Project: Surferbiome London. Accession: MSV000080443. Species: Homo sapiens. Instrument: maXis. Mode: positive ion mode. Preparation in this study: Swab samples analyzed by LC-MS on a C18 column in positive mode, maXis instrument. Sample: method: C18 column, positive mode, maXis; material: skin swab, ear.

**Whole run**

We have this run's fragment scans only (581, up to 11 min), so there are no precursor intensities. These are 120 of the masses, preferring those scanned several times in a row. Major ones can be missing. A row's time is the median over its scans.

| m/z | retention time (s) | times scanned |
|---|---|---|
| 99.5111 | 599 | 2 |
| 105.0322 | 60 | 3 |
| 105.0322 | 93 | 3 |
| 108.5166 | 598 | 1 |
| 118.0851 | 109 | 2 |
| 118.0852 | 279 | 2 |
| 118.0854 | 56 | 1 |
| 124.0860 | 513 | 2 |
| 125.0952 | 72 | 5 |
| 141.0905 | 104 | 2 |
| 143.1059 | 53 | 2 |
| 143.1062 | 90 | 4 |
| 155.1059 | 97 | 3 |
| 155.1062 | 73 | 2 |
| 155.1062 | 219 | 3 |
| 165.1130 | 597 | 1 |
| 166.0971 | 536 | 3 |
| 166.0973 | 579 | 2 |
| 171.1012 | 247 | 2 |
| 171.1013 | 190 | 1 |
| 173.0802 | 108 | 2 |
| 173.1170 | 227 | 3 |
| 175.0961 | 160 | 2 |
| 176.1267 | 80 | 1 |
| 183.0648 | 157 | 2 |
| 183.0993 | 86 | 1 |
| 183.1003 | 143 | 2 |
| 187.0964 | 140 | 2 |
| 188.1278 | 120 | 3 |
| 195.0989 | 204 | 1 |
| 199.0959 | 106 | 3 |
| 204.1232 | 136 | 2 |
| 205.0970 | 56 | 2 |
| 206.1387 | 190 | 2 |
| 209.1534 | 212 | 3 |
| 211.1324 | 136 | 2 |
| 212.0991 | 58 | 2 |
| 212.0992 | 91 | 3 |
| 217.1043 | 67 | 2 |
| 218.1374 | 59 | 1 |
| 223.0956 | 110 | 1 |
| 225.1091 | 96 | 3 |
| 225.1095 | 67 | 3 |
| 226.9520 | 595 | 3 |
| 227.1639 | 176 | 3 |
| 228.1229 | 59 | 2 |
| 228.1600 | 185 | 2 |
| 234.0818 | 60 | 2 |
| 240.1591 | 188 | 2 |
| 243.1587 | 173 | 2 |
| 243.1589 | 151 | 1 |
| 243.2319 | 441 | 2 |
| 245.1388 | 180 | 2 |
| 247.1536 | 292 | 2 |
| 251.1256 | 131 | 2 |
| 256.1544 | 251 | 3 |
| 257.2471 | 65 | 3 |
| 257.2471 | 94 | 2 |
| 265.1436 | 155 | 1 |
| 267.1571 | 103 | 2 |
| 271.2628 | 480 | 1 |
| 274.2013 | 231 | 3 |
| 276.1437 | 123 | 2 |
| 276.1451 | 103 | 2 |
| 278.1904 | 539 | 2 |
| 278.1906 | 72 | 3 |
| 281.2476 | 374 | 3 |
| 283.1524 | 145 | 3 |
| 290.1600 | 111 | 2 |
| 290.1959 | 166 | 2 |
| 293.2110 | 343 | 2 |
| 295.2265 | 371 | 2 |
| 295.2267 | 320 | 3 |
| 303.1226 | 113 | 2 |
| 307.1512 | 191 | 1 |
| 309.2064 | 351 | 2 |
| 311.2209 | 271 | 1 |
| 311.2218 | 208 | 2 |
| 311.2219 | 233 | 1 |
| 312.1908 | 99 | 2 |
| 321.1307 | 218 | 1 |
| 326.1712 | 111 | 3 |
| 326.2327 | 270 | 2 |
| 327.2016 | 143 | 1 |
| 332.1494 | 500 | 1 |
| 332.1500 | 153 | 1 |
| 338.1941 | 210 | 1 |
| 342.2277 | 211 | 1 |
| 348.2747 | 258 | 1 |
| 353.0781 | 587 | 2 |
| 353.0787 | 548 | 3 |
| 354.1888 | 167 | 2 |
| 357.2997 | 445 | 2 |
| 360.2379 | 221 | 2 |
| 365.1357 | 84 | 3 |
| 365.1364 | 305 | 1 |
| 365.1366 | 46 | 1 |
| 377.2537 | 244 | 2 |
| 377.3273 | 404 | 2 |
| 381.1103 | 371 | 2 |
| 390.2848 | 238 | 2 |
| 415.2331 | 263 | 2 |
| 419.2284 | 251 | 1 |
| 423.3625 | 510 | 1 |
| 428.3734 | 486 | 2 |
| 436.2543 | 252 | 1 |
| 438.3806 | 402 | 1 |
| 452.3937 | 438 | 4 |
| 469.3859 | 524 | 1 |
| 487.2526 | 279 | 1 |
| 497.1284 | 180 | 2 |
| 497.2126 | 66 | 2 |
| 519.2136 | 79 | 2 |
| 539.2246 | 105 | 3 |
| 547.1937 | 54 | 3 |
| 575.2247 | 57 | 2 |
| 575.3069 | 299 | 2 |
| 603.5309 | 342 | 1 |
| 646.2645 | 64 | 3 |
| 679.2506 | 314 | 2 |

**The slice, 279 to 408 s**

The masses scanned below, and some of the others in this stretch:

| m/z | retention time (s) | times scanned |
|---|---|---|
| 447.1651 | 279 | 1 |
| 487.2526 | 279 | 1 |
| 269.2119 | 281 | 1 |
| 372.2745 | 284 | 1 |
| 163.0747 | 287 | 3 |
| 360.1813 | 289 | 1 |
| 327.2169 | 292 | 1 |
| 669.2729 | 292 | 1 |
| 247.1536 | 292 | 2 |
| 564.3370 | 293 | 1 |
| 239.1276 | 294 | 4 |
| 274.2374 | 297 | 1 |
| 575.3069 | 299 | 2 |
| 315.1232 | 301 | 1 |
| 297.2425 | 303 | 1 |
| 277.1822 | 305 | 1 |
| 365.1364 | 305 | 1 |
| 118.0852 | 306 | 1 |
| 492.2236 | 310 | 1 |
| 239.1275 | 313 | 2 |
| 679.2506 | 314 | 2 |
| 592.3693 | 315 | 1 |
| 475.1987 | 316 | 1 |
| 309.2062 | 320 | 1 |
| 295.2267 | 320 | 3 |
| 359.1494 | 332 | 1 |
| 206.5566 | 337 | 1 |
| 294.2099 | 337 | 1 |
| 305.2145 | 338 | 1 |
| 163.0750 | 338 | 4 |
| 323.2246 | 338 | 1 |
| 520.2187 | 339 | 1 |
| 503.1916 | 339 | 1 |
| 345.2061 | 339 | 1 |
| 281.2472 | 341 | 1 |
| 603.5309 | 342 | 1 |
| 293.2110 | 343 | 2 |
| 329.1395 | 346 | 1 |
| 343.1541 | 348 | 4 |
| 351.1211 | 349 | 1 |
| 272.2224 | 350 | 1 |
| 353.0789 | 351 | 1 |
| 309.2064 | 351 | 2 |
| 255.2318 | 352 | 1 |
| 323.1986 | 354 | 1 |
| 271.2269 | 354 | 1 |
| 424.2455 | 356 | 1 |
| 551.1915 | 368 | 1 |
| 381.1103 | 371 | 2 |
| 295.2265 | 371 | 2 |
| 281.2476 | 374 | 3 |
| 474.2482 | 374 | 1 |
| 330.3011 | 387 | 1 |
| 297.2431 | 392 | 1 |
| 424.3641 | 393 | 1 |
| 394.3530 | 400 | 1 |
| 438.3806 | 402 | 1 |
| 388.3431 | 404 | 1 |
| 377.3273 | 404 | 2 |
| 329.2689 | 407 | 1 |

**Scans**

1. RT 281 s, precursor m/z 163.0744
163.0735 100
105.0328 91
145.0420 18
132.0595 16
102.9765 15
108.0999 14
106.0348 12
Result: Likely formula C10H10O2 ([M+H]+, ion C10H11O2+). This scan alone may not settle the call. Confidence 0.75.
Possible structures (probability): Benzoylacetone, CC(=O)CC(=O)c1ccccc1 as [M+H]+ (0.39); Allyl benzoate, C=CCOC(=O)c1ccccc1 as [M+H]+ (0.31); 3-hydroxypropyl benzoate, O=C(OCCCO)c1ccccc1 as [M+H-H2O]+ (0.03); other (0.27)

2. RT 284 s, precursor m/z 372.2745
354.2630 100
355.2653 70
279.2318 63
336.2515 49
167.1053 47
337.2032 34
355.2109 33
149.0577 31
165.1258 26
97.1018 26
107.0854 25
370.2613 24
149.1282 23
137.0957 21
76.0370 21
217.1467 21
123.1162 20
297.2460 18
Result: The ion is C20H38NO5+.

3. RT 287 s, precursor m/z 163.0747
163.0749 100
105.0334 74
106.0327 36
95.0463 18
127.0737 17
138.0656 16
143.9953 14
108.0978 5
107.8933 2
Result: Tentative composition C10H11O2+. This scan alone may not settle the call.

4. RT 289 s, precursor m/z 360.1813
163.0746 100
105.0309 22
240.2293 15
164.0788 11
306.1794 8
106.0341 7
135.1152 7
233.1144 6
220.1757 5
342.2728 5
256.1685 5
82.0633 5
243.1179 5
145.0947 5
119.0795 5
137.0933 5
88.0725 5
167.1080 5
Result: Tentative composition C20H26NO5+. Confidence 0.87.

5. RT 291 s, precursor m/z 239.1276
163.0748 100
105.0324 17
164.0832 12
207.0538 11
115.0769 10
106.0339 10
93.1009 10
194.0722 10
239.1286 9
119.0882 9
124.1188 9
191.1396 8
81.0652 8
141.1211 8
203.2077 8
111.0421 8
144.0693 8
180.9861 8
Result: Likely formula C13H18O4 ([M+H]+, ion C13H19O4+). Confidence 0.79.
Possible structures for C13H18O4 [M+H]+ (probability): 1-(2-hydroxypropoxy)propan-2-yl benzoate, CC(O)COCC(C)OC(=O)c1ccccc1 (0.12); 1-(1-hydroxypropan-2-yloxy)propan-2-yl benzoate, CC(CO)OCC(C)OC(=O)c1ccccc1 (0.05); other (0.83)

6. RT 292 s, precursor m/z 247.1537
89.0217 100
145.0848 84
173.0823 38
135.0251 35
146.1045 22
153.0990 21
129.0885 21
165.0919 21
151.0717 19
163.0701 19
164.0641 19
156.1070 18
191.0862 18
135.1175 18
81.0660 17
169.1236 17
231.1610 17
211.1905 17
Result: The ion is C12H23O5+. This scan alone may not settle the call. Much of the strong signal is not assigned to this ion.

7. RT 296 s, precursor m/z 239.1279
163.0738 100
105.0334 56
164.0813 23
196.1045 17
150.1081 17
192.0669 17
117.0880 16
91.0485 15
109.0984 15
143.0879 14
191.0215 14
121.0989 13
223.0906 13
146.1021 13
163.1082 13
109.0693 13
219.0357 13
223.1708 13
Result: Fragments: 163.0738 C10H11O2+, 105.0334 C7H5O+. Likely formula C13H18O4 ([M+H]+, ion C13H19O4+). Much of the strong signal is not assigned to this ion.

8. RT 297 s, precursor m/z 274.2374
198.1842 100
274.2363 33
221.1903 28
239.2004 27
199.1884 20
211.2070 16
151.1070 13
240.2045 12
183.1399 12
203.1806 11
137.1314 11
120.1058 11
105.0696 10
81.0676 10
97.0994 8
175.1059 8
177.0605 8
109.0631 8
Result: Likely formula C15H31NO3 ([M+H]+, ion C15H32NO3+). Confidence 0.80.

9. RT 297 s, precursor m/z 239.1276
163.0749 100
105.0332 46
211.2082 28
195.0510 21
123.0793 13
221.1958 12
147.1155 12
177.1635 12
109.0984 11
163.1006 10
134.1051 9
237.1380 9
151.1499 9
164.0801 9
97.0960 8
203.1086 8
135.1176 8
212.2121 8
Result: Likely formula C13H18O4 ([M+H]+, ion C13H19O4+). Confidence 0.83.
Possible structures for C13H18O4 [M+H]+ (probability): 1-(2-hydroxypropoxy)propan-2-yl benzoate, CC(O)COCC(C)OC(=O)c1ccccc1 (0.38); 1-(1-hydroxypropan-2-yloxy)propan-2-yl benzoate, CC(CO)OCC(C)OC(=O)c1ccccc1 (0.09); other (0.53)

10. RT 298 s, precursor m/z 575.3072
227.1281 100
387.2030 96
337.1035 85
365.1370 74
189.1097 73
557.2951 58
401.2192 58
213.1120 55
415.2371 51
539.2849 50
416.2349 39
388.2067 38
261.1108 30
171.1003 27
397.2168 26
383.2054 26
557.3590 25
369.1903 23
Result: The ion is C28H47O12+. This scan alone may not settle the call.

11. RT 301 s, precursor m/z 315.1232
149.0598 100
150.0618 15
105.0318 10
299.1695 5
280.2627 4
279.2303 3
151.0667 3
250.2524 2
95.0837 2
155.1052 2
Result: Likely formula C18H18O5 ([M+H]+, ion C18H19O5+). This scan alone may not settle the call. Confidence 0.74.
Possible structures for C18H18O5 [M+H]+ (probability): Diethylene glycol dibenzoate, O=C(OCCOCCOC(=O)c1ccccc1)c1ccccc1 (0.29); other (0.71)

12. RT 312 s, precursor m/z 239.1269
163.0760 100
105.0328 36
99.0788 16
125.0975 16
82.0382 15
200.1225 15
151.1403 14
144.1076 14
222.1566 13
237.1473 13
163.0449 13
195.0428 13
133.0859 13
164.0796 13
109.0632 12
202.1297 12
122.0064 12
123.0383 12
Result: The ion is C13H19O4+. This scan alone may not settle the call.

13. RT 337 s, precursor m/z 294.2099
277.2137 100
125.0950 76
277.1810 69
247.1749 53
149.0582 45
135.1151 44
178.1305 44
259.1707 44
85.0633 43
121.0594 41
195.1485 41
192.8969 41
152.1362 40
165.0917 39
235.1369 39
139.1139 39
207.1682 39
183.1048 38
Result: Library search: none. No confident formula. Neutral losses: NH3 to 277.1810, H2O + NH3 to 259.1707.

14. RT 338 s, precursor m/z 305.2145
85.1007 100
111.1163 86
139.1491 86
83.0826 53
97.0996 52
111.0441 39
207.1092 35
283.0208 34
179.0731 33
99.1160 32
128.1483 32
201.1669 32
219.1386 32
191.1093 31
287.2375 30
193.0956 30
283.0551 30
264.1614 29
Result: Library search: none. No confident formula. Fragments with one fitting formula: 111.1163 C8H15+, 99.1160 C7H15+, 85.1007 C6H13+.

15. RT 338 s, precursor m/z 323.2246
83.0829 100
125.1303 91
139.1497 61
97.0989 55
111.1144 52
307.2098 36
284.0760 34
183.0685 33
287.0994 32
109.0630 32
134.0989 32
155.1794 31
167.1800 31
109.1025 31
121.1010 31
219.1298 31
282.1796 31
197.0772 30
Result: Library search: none. No confident formula. Fragments with one fitting formula: 155.1794 C11H23+, 121.1010 C9H13+.

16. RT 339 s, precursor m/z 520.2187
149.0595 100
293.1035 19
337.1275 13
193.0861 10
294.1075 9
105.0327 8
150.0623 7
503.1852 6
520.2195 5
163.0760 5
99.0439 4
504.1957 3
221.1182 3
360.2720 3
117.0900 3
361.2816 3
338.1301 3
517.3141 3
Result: Likely formula C26H30O10 ([M+NH4]+, ion C26H34NO10+). Confidence 0.92. Class: Benzene and substituted derivatives.
Possible structures for C26H30O10 [M+NH4]+ (probability): O=C(CCC(=O)OCCOCCOC(=O)c1ccccc1)OCCOCCOC(=O)c1ccccc1 (in silico) (0.23); other (0.77)

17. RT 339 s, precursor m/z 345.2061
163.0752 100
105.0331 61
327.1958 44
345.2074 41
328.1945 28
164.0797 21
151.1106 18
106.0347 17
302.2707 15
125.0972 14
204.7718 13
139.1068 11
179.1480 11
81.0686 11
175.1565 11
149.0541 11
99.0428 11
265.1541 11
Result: The ion is C21H29O4+. Confidence 0.99.
Possible structures for C21H28O4 [M+H]+ (probability): Ganomycin B, CC(C)=CCCC(C)=CCCC(=CCc1cc(O)ccc1O)C(=O)O (0.12); other (0.88)

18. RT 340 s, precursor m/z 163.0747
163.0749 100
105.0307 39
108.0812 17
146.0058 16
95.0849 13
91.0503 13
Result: The ion is C10H11O2+. This scan alone may not settle the call.

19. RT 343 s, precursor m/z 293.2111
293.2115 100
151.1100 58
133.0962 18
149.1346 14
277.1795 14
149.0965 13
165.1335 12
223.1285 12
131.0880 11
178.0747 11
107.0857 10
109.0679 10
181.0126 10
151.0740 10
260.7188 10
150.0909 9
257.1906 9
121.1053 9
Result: Tentative composition C18H29O3+. Much of the strong signal is not assigned to this ion.

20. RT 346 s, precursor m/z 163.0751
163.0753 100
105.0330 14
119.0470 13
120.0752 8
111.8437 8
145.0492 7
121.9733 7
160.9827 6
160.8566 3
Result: Tentative composition C10H11O2+. Possibly formed in the source.

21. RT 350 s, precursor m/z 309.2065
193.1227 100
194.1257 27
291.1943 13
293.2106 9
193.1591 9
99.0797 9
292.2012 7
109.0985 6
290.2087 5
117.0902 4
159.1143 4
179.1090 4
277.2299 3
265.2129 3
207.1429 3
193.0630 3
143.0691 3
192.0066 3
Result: Peaks explained: 291.1943 C18H27O3+, 193.1591 C13H21O+, 193.1227 C12H17O2+, 117.0902 C6H13O2+, 99.0797 C6H11O+. A weak lead: FA 18:4;O2, C18H28O4, [M+H]+. Confidence 0.53.

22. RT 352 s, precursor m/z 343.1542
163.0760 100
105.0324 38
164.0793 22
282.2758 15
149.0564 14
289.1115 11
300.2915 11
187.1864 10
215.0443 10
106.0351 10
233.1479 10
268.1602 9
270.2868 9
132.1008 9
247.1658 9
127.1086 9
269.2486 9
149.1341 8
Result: The ion is C20H23O5+.

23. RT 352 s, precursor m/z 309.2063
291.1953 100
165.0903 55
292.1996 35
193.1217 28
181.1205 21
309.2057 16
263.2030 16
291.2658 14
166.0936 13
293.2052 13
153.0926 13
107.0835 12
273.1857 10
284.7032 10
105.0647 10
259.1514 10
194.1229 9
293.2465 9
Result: The ion is C18H29O4+. Confidence 0.97.

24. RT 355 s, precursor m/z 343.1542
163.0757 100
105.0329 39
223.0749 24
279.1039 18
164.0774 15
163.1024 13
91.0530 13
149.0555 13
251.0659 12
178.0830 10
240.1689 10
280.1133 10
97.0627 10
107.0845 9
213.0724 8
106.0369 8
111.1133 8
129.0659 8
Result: The ion is C20H23O5+.

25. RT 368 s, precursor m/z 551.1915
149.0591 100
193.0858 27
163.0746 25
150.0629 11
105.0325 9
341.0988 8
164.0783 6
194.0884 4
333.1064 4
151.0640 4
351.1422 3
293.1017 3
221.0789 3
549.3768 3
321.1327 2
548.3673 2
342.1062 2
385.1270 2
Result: Fragments: 193.0858 C11H13O3+, 149.0591 C9H9O2+. Likely formula C30H30O10 ([M+H]+, ion C30H31O10+). Confidence 0.94. Class: Benzene and substituted derivatives.
Possible structures for C30H30O10 [M+H]+ (probability): O=C(OCCOCCOC(=O)c1ccccc1C(=O)OCCOCCOC(=O)c1ccccc1)c1ccccc1 (in silico) (0.22); other (0.78)

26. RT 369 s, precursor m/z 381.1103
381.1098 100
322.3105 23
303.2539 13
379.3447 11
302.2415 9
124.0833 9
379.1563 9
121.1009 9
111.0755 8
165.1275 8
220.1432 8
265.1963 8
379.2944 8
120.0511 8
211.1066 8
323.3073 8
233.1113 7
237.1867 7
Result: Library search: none. No confident formula. Fragments with one fitting formula: 165.1275 C11H17O+, 121.1009 C9H13+.

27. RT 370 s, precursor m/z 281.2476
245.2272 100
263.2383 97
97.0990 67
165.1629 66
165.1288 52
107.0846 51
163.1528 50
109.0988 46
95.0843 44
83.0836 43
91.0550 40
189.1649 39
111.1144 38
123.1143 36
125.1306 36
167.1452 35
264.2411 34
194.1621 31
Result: The ion is C18H33O2+. Much of the strong signal is not assigned to this ion.

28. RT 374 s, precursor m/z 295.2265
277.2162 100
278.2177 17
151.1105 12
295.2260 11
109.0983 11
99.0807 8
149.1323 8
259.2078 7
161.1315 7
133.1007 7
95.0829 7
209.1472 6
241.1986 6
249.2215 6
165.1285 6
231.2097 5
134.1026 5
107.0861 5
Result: Assigned ions: 277.2162 C18H29O2+, 161.1315 C12H17+, 151.1105 C10H15O+, 149.1323 C11H17+, 133.1007 C10H13+, 99.0807 C6H11O+. The ion is C18H31O3+. Confidence 1.00.

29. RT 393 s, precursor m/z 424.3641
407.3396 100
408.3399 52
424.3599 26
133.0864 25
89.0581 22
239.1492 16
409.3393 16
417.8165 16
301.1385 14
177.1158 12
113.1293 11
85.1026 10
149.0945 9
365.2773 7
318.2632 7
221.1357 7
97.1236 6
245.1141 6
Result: Tentative composition C22H50NO6+. This scan alone may not settle the call.

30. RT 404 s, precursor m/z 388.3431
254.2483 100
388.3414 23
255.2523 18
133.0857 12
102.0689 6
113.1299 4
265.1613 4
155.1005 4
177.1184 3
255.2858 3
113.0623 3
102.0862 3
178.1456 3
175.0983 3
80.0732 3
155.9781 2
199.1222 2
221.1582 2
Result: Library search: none. Tentative formulas, best first: C22H46NO4+ 0.26. Fragments with one fitting formula: 133.0857 C6H13O3+.

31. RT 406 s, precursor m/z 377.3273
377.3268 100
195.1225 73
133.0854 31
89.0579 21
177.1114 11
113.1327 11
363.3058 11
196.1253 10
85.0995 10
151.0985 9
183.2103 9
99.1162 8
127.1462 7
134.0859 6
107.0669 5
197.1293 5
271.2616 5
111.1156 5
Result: Likely formula C21H44O5 ([M+H]+, ion C21H45O5+). Confidence 0.95.
Possible structures for C21H44O5 [M+H]+ (probability): 2-[2-[2-(2-tridecoxyethoxy)ethoxy]ethoxy]ethanol, CCCCCCCCCCCCCOCCOCCOCCOCCO (0.43); 2-[2-[2-[2-(11-methyldodecoxy)ethoxy]ethoxy]ethoxy]ethanol, CC(C)CCCCCCCCCCOCCOCCOCCOCCO (0.05); other (0.52)

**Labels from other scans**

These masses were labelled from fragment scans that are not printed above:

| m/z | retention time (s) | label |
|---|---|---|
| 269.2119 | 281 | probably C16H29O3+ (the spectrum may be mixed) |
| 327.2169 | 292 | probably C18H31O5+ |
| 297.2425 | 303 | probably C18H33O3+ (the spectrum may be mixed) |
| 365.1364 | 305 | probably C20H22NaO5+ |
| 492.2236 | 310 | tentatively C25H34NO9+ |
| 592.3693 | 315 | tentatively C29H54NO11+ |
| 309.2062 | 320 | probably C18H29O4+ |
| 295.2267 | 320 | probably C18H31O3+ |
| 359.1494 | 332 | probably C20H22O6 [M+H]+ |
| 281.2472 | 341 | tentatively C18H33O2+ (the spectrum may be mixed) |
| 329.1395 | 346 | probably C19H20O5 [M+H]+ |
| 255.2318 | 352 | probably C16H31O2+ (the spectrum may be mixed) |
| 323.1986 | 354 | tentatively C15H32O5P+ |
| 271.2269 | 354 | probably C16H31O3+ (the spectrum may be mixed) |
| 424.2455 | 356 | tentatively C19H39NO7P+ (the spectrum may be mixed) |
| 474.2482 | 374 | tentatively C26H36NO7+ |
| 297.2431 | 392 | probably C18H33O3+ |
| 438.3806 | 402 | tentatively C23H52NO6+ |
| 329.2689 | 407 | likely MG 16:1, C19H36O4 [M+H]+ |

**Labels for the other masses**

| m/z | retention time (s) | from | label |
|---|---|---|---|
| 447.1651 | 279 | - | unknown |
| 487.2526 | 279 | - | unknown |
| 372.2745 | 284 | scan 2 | probably C20H38NO5+ |
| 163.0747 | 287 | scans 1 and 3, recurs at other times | probably C10H10O2 [M+H]+ (perhaps background, or a peak's tail) |
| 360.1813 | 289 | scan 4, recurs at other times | tentatively C20H26NO5+ (perhaps background, or a peak's tail) |
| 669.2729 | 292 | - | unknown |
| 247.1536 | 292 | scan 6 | probably C12H23O5+ (the spectrum may be mixed) |
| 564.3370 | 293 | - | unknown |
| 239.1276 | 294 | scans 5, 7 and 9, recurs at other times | probably C13H18O4 [M+H]+ (perhaps background, or a peak's tail) |
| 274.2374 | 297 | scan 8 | probably C15H31NO3 [M+H]+ |
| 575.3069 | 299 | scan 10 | probably C28H47O12+ |
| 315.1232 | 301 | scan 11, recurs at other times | probably C18H18O5 [M+H]+ (perhaps background, or a peak's tail) |
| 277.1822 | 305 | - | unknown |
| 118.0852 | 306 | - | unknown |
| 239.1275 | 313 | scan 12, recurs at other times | probably C13H19O4+ (perhaps background, or a peak's tail) |
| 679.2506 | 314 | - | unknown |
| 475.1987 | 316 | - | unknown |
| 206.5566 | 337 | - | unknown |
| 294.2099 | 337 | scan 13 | unknown |
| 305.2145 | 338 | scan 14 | unknown |
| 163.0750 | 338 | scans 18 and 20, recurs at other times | probably C10H11O2+ (perhaps background, or a peak's tail) |
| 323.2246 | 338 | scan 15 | unknown |
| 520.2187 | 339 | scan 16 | probably C26H30O10 [M+NH4]+ |
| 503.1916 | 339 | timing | probably [M+H]+ of the molecule that gives 520.2187 (C26H30O10) |
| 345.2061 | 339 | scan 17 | C21H29O4+ |
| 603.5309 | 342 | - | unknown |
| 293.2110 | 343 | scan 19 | tentatively C18H29O3+ (the spectrum may be mixed) |
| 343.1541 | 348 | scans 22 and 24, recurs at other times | probably C20H23O5+ (perhaps background, or a peak's tail) |
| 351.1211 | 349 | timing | probably [M+Na]+ of the molecule that gives 329.1395 (C19H20O5) |
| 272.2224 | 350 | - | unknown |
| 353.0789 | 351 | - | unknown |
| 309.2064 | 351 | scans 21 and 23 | tentatively FA 18:4;O2, C18H28O4 [M+H]+ |
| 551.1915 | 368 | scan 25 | probably C30H30O10 [M+H]+ |
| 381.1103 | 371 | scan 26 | unknown |
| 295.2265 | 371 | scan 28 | C18H31O3+ |
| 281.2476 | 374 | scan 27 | probably C18H33O2+ (the spectrum may be mixed) |
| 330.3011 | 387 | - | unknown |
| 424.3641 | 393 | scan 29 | tentatively C22H50NO6+ |
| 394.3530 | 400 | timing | probably [M+NH4]+ of the molecule that gives 377.3273 (C21H44O5) |
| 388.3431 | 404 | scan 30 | unknown |
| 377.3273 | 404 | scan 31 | probably C21H44O5 [M+H]+ |

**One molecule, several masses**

- At 339 s, 2 masses probably come from one molecule, C26H30O10: 520.2187 [M+NH4]+ and 503.1916 [M+H]+.
- At 346 s, 2 masses probably come from one molecule, C19H20O5: 329.1395 [M+H]+ and 351.1211 [M+Na]+.
- At 404 s, 2 masses probably come from one molecule, C21H44O5: 377.3273 [M+H]+ and 394.3530 [M+NH4]+.